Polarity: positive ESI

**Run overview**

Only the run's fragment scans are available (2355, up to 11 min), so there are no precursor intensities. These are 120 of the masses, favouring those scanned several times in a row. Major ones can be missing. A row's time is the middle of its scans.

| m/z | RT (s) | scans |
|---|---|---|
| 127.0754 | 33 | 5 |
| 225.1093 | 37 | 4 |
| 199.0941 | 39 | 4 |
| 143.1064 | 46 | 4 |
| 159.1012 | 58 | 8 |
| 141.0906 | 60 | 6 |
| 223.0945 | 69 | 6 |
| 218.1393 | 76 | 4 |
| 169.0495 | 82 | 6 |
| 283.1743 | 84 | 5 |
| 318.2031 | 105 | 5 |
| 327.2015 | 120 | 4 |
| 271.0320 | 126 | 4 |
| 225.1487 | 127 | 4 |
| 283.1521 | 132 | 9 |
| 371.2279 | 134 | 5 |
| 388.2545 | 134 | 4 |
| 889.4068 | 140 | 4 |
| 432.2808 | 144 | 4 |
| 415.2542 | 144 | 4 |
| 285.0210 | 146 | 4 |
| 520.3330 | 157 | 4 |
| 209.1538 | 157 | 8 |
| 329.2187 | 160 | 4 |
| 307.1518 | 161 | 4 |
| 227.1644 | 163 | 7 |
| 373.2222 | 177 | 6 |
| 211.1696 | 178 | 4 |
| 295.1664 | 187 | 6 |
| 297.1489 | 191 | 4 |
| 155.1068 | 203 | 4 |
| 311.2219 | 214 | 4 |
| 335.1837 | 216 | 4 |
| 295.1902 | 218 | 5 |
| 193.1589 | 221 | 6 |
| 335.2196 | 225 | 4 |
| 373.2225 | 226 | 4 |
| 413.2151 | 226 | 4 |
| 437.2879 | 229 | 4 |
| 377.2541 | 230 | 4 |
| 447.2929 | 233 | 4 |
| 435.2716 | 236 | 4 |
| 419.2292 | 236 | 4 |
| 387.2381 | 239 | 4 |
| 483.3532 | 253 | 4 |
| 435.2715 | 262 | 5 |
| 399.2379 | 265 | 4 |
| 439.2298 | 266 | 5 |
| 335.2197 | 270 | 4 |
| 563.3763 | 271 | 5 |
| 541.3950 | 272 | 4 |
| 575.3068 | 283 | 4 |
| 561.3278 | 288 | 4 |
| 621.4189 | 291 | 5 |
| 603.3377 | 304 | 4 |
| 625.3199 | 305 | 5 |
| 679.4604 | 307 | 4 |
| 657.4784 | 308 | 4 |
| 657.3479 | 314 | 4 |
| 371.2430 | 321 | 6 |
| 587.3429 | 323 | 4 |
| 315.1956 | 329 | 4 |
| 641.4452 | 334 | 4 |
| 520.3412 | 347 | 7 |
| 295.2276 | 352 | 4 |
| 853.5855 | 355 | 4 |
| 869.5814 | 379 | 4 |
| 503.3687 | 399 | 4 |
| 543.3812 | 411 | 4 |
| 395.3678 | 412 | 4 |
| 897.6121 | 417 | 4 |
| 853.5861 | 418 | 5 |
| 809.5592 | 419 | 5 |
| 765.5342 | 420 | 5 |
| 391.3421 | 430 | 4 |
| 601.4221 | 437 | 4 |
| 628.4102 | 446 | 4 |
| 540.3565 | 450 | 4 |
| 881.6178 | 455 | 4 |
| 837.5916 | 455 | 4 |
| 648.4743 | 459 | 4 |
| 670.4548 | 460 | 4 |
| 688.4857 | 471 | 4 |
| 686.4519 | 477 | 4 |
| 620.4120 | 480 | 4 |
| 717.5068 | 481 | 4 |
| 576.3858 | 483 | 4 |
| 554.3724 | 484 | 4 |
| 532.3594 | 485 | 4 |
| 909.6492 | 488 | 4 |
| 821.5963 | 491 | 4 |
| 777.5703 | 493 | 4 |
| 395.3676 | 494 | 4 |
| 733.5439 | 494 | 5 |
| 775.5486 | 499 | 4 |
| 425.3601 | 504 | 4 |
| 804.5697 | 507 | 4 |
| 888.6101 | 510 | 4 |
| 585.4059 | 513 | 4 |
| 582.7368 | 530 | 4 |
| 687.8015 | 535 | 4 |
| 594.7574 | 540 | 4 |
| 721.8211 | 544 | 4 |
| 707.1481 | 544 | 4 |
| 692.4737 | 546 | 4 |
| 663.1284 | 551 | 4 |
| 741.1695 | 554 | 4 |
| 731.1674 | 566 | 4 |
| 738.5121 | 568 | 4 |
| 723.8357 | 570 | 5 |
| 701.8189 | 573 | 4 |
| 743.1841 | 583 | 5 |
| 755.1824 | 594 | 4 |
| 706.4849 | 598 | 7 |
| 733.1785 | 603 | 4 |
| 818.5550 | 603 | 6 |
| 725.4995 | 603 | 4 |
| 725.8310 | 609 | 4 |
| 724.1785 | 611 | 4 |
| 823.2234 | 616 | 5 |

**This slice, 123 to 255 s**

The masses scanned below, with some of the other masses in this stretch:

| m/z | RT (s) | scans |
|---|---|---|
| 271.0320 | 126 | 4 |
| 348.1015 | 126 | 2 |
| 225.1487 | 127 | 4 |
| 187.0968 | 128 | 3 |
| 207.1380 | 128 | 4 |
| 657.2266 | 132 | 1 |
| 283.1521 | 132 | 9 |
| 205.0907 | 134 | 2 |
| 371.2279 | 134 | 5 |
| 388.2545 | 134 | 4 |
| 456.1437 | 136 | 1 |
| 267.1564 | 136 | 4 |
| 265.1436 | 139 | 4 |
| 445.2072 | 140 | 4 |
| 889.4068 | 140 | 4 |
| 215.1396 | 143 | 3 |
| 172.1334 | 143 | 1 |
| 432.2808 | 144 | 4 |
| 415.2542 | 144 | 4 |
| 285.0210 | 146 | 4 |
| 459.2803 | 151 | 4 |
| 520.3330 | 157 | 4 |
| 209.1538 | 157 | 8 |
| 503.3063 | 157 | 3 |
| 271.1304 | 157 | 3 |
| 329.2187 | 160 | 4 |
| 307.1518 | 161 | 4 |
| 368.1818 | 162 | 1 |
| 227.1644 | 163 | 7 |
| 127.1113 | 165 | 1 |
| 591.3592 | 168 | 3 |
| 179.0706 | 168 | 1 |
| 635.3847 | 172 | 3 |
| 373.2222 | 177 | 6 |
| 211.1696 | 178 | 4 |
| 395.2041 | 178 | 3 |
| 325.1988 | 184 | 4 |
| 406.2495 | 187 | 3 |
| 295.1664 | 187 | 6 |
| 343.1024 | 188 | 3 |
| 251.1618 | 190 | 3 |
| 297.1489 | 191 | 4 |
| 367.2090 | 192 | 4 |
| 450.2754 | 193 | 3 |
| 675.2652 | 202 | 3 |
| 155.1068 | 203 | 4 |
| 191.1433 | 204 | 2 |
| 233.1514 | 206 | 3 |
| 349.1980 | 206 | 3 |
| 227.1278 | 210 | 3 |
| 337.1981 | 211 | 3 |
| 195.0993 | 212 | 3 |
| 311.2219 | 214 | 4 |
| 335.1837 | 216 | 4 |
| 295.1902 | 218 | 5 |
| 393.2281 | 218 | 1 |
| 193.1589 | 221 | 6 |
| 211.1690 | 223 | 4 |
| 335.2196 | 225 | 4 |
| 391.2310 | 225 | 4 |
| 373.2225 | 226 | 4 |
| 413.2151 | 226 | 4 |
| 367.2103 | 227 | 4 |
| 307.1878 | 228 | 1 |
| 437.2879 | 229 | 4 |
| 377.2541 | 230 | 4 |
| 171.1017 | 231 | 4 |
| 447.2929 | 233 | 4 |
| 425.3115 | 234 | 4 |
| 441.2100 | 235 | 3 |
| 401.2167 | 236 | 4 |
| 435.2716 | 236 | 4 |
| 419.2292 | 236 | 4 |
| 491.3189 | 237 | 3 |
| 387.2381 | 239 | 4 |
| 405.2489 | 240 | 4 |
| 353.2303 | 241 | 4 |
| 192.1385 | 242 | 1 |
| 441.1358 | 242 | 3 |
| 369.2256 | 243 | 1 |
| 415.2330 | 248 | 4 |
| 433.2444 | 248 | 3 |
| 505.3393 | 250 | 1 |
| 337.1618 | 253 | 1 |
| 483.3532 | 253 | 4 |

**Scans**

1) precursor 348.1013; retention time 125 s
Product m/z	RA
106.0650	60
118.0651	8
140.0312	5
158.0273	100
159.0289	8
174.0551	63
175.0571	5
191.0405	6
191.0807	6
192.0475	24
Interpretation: The ion is C16H18N3O4S+. Likely class: Lactams.
Peak formulas, by exact mass: 106.0650 = C7H8N+; 118.0651 = C8H8N+; 158.0273 = C6H8NO2S+; 174.0551 = C10H8NO2+; 191.0807 = C10H11N2O2+; 192.0475 = C10H10NOS+

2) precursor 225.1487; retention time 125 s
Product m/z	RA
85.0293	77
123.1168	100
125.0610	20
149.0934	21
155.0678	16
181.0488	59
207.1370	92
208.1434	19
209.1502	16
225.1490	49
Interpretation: Likely formula C13H20O3 ([M+H]+, ion C13H21O3+). A better scan would help confirm this.
Peak formulas, by exact mass: 85.0293 = C4H5O2+; 123.1168 = C9H15+; 207.1370 = C13H19O2+; 225.1490 = precursor

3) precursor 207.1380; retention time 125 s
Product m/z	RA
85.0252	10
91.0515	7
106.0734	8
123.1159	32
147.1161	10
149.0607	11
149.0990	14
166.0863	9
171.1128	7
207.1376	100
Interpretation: The ion is C13H19O2+.

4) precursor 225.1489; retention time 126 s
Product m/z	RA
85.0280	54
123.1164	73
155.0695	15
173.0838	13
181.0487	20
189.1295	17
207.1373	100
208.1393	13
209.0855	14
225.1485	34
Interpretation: Likely formula C13H20O3 ([M+H]+, ion C13H21O3+). A better scan would help confirm this.
Peak formulas, by exact mass: 85.0280 = C4H5O2+; 123.1164 = C9H15+; 155.0695 = C8H11O3+; 207.1373 = C13H19O2+; 225.1485 = precursor

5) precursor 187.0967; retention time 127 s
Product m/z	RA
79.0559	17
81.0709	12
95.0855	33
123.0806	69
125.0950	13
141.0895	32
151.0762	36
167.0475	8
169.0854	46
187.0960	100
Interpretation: Likely formula C9H14O4 ([M+H]+, ion C9H15O4+). A better scan would help confirm this.
Peak formulas, by exact mass: 95.0855 = C7H11+; 123.0806 = C8H11O+; 151.0762 = C9H11O2+; 169.0854 = C9H13O3+; 187.0960 = precursor

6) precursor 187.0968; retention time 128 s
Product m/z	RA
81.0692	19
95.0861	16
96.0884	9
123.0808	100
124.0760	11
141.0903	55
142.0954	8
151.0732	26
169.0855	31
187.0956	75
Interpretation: Likely formula C9H14O4 ([M+H]+, ion C9H15O4+).
Structure candidates for C9H14O4 [M+H]+, most likely first: 6% 3-(7-oxooxepan-2-yl)propanoic acid, O=C(O)CCC1CCCCC(=O)O1; 94% something else
Peak formulas, by exact mass: 81.0692 = C6H9+; 95.0861 = C7H11+; 123.0808 = C8H11O+; 141.0903 = C8H13O2+; 169.0855 = C9H13O3+; 187.0956 = precursor

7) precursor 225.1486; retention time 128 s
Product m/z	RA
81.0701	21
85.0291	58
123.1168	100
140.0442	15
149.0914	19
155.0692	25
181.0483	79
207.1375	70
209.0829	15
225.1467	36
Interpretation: The ion is C13H21O3+. A better scan would help confirm this.
Structure candidates for C13H20O3 [M+H]+, most likely first: 13% CC(=O)CC(=O)C1=C(C)CC(O)CC1(C)C; 87% something else
Peak formulas, by exact mass: 81.0701 = C6H9+; 85.0291 = C4H5O2+; 123.1168 = C9H15+; 155.0692 = C8H11O3+; 207.1375 = C13H19O2+; 225.1467 = precursor

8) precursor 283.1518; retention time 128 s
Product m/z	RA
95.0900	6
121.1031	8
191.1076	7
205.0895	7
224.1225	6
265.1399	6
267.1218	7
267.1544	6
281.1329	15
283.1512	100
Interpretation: Tentative composition C13H24NaO5+. A better scan would help confirm this.

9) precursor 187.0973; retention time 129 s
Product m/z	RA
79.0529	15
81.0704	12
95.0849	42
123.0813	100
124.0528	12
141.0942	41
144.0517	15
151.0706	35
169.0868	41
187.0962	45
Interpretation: Likely formula C9H14O4 ([M+H]+, ion C9H15O4+). A better scan would help confirm this.
Peak formulas, by exact mass: 81.0704 = C6H9+; 95.0849 = C7H11+; 123.0813 = C8H11O+; 124.0528 = C7H8O2+•; 169.0868 = C9H13O3+; 187.0962 = precursor

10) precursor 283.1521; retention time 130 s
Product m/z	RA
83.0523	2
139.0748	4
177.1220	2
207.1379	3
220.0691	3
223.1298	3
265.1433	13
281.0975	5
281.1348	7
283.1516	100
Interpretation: Tentative composition C13H24NaO5+. A better scan would help confirm this.

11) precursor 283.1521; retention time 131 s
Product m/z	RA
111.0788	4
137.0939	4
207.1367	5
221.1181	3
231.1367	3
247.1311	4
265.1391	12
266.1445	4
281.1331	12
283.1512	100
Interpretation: Tentative composition C13H24NaO5+. A better scan would help confirm this.

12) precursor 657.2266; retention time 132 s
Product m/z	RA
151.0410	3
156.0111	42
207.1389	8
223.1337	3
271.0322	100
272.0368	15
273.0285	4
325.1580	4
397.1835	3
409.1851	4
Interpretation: Level 4: C34H35F3N2O6S | [M+H]+.
Peak formulas, by exact mass: 207.1389 = C10H20FO3+

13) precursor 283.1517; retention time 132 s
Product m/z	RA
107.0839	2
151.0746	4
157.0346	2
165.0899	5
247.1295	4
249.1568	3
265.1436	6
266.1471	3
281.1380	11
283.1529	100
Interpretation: Tentative composition C13H24NaO5+. A better scan would help confirm this.

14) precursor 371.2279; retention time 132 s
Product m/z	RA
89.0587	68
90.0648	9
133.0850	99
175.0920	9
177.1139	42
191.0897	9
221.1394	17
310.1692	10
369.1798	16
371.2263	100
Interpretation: The ion is C16H35O9+.

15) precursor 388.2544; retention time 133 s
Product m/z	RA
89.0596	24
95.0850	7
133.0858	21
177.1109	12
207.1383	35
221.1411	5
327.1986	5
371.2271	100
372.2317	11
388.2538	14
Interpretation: [M+NH4]+ of C16H34O9, probably Octaethylene glycol, OCCOCCOCCOCCOCCOCCOCCOCCO. Likely class: Organooxygen compounds.
Structure candidates for C16H34O9 [M+NH4]+, most likely first: 84% Octaethylene glycol, OCCOCCOCCOCCOCCOCCOCCOCCO; 16% something else
Peak formulas, by exact mass: 89.0596 = C4H9O2+; 95.0850 = C7H11+; 133.0858 = C6H13O3+; 207.1383 = C13H19O2+; 371.2271 = C16H35O9+; 388.2538 = precursor

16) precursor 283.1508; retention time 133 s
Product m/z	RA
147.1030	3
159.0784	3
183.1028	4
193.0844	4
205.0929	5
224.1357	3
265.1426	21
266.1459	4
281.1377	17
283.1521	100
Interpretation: Tentative composition C13H24NaO5+. A better scan would help confirm this.

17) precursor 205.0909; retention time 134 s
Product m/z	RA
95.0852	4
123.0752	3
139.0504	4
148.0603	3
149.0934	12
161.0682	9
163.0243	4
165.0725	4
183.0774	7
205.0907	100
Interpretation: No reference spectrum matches. No confident formula. Low-mass fragments fit 95.0852 C7H11+.

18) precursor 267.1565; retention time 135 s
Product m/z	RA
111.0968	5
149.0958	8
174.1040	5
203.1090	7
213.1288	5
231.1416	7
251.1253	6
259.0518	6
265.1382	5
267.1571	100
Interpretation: Tentative composition C13H24NaO4+. A better scan would help confirm this.

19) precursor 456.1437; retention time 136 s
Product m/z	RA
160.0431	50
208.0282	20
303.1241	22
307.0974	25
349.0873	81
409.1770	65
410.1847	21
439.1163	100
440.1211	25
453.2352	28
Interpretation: Likely formula C19H22N2O8S ([M+NH4]+, ion C19H26N3O8S+). A better scan would help confirm this.
Peak formulas, by exact mass: 160.0431 = C6H10NO2S+; 208.0282 = C6H10NO5S+; 303.1241 = C12H21N3O4S+•; 307.0974 = C14H17N3O3S+•; 439.1163 = C19H23N2O8S+

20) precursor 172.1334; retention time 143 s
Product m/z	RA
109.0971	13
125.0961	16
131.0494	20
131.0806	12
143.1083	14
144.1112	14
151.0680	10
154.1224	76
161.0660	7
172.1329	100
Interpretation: The ion is C9H18NO2+. May be an in-source fragment.
Peak formulas, by exact mass: 125.0961 = C8H13O+; 154.1224 = C9H16NO+; 172.1329 = precursor

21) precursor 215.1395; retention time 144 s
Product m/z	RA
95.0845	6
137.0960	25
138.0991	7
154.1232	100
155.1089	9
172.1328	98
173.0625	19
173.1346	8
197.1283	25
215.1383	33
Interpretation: Likely formula C10H18N2O3 ([M+H]+, ion C10H19N2O3+).
Structure candidates for C10H18N2O3 [M+H]+, most likely first: 38% Dethiobiotin, CC1NC(=O)NC1CCCCCC(=O)O; 16% 2-[1-[(carbamoylamino)methyl]cyclohexyl]acetic acid, NC(=O)NCC1(CC(=O)O)CCCCC1; 46% something else
Peak formulas, by exact mass: 95.0845 = C7H11+; 137.0960 = C9H13O+; 154.1232 = C9H16NO+; 172.1328 = C9H18NO2+; 197.1283 = C10H17N2O2+; 215.1383 = precursor

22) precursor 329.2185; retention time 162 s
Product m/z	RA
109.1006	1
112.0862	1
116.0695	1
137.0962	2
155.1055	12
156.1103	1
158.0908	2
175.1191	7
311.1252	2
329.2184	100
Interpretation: Likely formula C15H28N4O4 ([M+H]+, ion C15H29N4O4+). Likely class: Carboxylic acids and derivatives.
Peak formulas, by exact mass: 109.1006 = C8H13+; 112.0862 = C5H10N3+; 137.0962 = C9H13O+; 175.1191 = C6H15N4O2+; 329.2184 = precursor

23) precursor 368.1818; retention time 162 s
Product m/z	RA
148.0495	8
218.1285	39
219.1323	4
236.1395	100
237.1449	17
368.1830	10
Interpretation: Likely formula C17H25N3O6 ([M+H]+, ion C17H26N3O6+). Likely class: Pyrimidine nucleosides.
Structure candidates for C17H25N3O6 [M+H]+, most likely first: 15% CCCCCC(O)c1cnc2ccn(C3OC(CO)C(O)C3O)c(=O)n12 (in silico); 85% something else
Peak formulas, by exact mass: 218.1285 = C12H16N3O+; 236.1395 = C12H18N3O2+; 368.1830 = precursor

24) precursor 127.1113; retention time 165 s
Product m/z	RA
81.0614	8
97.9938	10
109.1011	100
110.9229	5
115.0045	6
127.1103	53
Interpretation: Likely formula C8H14O ([M+H]+, ion C8H15O+).
Peak formulas, by exact mass: 109.1011 = C8H13+; 127.1103 = precursor

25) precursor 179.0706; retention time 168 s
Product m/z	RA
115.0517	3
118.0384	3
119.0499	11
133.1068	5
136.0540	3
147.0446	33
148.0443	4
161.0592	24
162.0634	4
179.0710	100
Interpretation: Likely formula C10H10O3 ([M+H]+, ion C10H11O3+).
Structure candidates for C10H10O3 [M+H]+, most likely first: 17% Methyl 4-hydroxycinnamate, COC(=O)C=Cc1ccc(O)cc1; 10% Coniferyl aldehyde, COc1cc(C=CC=O)ccc1O; 8% 3-(3-hydroxy-4-methoxyphenyl)prop-2-enal, COc1ccc(C=CC=O)cc1O; 65% something else
Peak formulas, by exact mass: 119.0499 = C8H7O+; 147.0446 = C9H7O2+; 161.0592 = C10H9O2+; 179.0710 = precursor

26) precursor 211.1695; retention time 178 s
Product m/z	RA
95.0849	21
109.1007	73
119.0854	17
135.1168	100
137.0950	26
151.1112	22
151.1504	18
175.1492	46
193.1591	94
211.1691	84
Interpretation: The ion is C13H23O2+. May be an in-source fragment.
Peak formulas, by exact mass: 95.0849 = C7H11+; 109.1007 = C8H13+; 135.1168 = C10H15+; 151.1112 = C10H15O+; 193.1591 = C13H21O+; 211.1691 = precursor

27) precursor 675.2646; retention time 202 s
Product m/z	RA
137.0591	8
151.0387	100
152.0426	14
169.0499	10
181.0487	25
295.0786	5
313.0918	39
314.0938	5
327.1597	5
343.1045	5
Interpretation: The ion is C34H43O14+. Likely class: Lignan glycosides.
Peak formulas, by exact mass: 137.0591 = C8H9O2+; 151.0387 = C8H7O3+; 169.0499 = C8H9O4+; 181.0487 = C9H9O4+; 313.0918 = C14H17O8+; 327.1597 = C20H23O4+

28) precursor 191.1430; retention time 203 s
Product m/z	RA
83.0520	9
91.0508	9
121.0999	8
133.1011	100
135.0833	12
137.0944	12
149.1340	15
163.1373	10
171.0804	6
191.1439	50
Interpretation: The ion is C13H19O+.
Structure candidates for C13H18O [M+H]+, most likely first: 11% 3-(4-Isopropylphenyl)isobutyraldehyde, CC(C=O)Cc1ccc(C(C)C)cc1; 11% Megastigmatrienone, C=CC=CC1C(C)=CC(=O)CC1(C)C; 6% 4-(2,4,4-trimethylcyclohexa-1,5-dien-1-yl)but-3-en-2-one, CC(=O)C=CC1=C(C)CC(C)(C)C=C1; 5% 4-(2,6,6-trimethylcyclohexa-2,4-dien-1-yl)but-3-en-2-one, CC(=O)C=CC1C(C)=CC=CC1(C)C; 67% something else
Peak formulas, by exact mass: 133.1011 = C10H13+; 191.1439 = precursor

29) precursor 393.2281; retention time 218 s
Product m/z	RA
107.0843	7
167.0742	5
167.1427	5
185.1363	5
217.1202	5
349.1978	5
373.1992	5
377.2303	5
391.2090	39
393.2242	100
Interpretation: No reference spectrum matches. No confident formula.

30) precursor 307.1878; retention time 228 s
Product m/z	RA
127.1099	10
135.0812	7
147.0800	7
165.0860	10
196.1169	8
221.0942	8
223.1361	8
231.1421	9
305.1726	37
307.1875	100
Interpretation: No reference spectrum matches. No confident formula.

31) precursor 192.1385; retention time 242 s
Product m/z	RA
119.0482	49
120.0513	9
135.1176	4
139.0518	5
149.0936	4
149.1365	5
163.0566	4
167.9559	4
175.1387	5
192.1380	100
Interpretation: The ion is C12H18NO+.
Peak formulas, by exact mass: 119.0482 = C8H7O+; 135.1176 = C10H15+; 192.1380 = precursor

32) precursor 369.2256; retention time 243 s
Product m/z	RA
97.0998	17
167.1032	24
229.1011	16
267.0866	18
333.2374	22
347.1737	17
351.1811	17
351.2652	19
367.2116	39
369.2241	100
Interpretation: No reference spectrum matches. No confident formula.

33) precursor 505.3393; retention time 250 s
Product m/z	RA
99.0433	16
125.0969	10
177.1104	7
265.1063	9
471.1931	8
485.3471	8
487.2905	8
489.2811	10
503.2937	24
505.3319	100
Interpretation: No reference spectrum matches. No confident formula.

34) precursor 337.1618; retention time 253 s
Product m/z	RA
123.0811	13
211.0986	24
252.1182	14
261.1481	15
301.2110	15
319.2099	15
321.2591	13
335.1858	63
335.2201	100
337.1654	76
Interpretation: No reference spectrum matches. No confident formula. Low-mass fragments fit 123.0811 C8H11O+.

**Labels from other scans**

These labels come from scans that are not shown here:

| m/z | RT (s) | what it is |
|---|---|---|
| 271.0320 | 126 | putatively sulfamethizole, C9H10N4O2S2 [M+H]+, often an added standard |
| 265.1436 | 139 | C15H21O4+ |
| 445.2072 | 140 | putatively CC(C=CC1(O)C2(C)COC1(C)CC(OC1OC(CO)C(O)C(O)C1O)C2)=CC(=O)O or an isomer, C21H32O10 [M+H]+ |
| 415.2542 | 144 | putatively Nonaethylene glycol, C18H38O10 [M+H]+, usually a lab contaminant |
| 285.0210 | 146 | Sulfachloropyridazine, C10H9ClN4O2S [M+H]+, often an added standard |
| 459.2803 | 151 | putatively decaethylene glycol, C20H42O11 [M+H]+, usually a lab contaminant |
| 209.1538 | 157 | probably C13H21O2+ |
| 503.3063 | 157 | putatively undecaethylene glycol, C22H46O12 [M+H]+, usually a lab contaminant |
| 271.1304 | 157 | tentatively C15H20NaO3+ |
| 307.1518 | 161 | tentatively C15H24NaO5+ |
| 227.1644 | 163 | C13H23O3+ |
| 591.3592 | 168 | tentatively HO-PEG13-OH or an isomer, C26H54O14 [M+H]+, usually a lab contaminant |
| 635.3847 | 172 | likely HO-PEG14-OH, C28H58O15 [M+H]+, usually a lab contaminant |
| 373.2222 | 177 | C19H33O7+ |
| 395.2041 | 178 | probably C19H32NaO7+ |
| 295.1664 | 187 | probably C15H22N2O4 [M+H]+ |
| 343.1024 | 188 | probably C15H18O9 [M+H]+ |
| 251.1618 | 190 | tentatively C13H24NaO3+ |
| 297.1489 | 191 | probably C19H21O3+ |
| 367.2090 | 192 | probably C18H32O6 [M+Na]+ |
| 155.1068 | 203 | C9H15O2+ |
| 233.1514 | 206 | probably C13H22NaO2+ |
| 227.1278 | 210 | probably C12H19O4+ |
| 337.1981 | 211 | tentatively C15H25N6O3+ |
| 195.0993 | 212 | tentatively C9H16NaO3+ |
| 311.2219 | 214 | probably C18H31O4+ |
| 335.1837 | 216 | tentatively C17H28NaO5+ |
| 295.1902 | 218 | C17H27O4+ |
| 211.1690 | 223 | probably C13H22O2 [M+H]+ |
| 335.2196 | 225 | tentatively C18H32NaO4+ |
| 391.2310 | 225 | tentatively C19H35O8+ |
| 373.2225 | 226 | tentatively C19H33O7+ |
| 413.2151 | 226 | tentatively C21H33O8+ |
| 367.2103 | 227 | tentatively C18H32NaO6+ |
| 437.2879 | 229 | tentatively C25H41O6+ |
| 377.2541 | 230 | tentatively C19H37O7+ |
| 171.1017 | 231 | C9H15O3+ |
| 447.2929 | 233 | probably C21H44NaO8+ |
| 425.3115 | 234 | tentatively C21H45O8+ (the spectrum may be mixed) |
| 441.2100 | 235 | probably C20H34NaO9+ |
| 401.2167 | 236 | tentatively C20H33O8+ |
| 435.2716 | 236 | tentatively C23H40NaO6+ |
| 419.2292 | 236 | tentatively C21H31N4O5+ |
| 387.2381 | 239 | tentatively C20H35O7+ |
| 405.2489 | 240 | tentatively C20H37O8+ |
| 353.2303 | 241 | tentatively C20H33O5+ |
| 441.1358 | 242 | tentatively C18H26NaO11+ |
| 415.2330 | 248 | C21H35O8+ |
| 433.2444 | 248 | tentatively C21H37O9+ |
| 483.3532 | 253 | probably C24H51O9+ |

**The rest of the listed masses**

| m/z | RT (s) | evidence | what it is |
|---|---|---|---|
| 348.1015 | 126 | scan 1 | C16H18N3O4S+ |
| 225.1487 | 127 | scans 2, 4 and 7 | probably C13H20O3 [M+H]+ |
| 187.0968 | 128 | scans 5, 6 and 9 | probably C9H14O4 [M+H]+ |
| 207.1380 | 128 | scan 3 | probably C13H19O2+ |
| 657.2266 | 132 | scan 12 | probably C34H35F3N2O6S [M+H]+ |
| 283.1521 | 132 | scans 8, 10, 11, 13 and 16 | tentatively C13H24NaO5+ |
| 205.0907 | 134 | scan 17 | unassigned |
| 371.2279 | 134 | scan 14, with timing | probably [M+H]+ of the molecule that gives 388.2545 (likely Octaethylene glycol), usually a lab contaminant |
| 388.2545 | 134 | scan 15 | likely Octaethylene glycol, C16H34O9 [M+NH4]+, usually a lab contaminant |
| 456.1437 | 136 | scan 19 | probably C19H22N2O8S [M+NH4]+ |
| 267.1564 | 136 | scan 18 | tentatively C13H24NaO4+ |
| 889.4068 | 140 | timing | probably [2M+H]+ of the molecule that gives 445.2072 (C21H32O10) |
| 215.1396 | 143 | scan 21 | probably C10H18N2O3 [M+H]+ |
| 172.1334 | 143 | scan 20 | C9H18NO2+ |
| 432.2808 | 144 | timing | probably [M+NH4]+ of the molecule that gives 415.2542 (putatively Nonaethylene glycol), usually a lab contaminant |
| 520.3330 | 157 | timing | probably [M+NH4]+ of the molecule that gives 503.3063 (putatively undecaethylene glycol), usually a lab contaminant |
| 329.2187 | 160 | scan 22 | probably C15H28N4O4 [M+H]+ |
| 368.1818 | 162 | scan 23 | probably C17H25N3O6 [M+H]+ |
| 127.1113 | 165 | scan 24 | probably C8H14O [M+H]+ |
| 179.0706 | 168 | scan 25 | probably C10H10O3 [M+H]+ |
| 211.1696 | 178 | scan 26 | C13H23O2+ |
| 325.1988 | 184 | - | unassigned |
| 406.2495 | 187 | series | probably a PEG-type polymer or detergent, in a series with steps of C2H4O |
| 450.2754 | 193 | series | probably a PEG-type polymer or detergent, in a series with steps of C2H4O |
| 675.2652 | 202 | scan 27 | C34H43O14+ |
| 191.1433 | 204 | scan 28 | C13H19O+ |
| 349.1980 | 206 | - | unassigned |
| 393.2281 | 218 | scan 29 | unassigned |
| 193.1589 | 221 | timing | probably [M+H-H2O]+ of the molecule that gives 211.1690 (C13H22O2) |
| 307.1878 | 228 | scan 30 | unassigned |
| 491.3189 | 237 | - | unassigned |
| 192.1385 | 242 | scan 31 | C12H18NO+ |
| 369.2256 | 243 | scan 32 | unassigned |
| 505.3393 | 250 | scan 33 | unassigned |
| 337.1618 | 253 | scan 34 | unassigned |

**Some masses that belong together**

- At 134 s, 2 masses probably come from one molecule, likely Octaethylene glycol (C16H34O9), usually a lab contaminant: 388.2545 [M+NH4]+ and 371.2279 [M+H]+.
- At 140 s, 2 masses probably come from one molecule, putatively CC(C=CC1(O)C2(C)COC1(C)CC(OC1OC(CO)C(O)C(O)C1O)C2)=CC(=O)O or an isomer (C21H32O10): 445.2072 [M+H]+ and 889.4068 [2M+H]+.
- At 144 s, 2 masses probably come from one molecule, putatively Nonaethylene glycol (C18H38O10), usually a lab contaminant: 415.2542 [M+H]+ and 432.2808 [M+NH4]+.
- At 157 s, 2 masses probably come from one molecule, putatively undecaethylene glycol (C22H46O12), usually a lab contaminant: 503.3063 [M+H]+ and 520.3330 [M+NH4]+.
- At 223 s, 2 masses probably come from one molecule, C13H22O2: 211.1690 [M+H]+ and 193.1589 [M+H-H2O]+.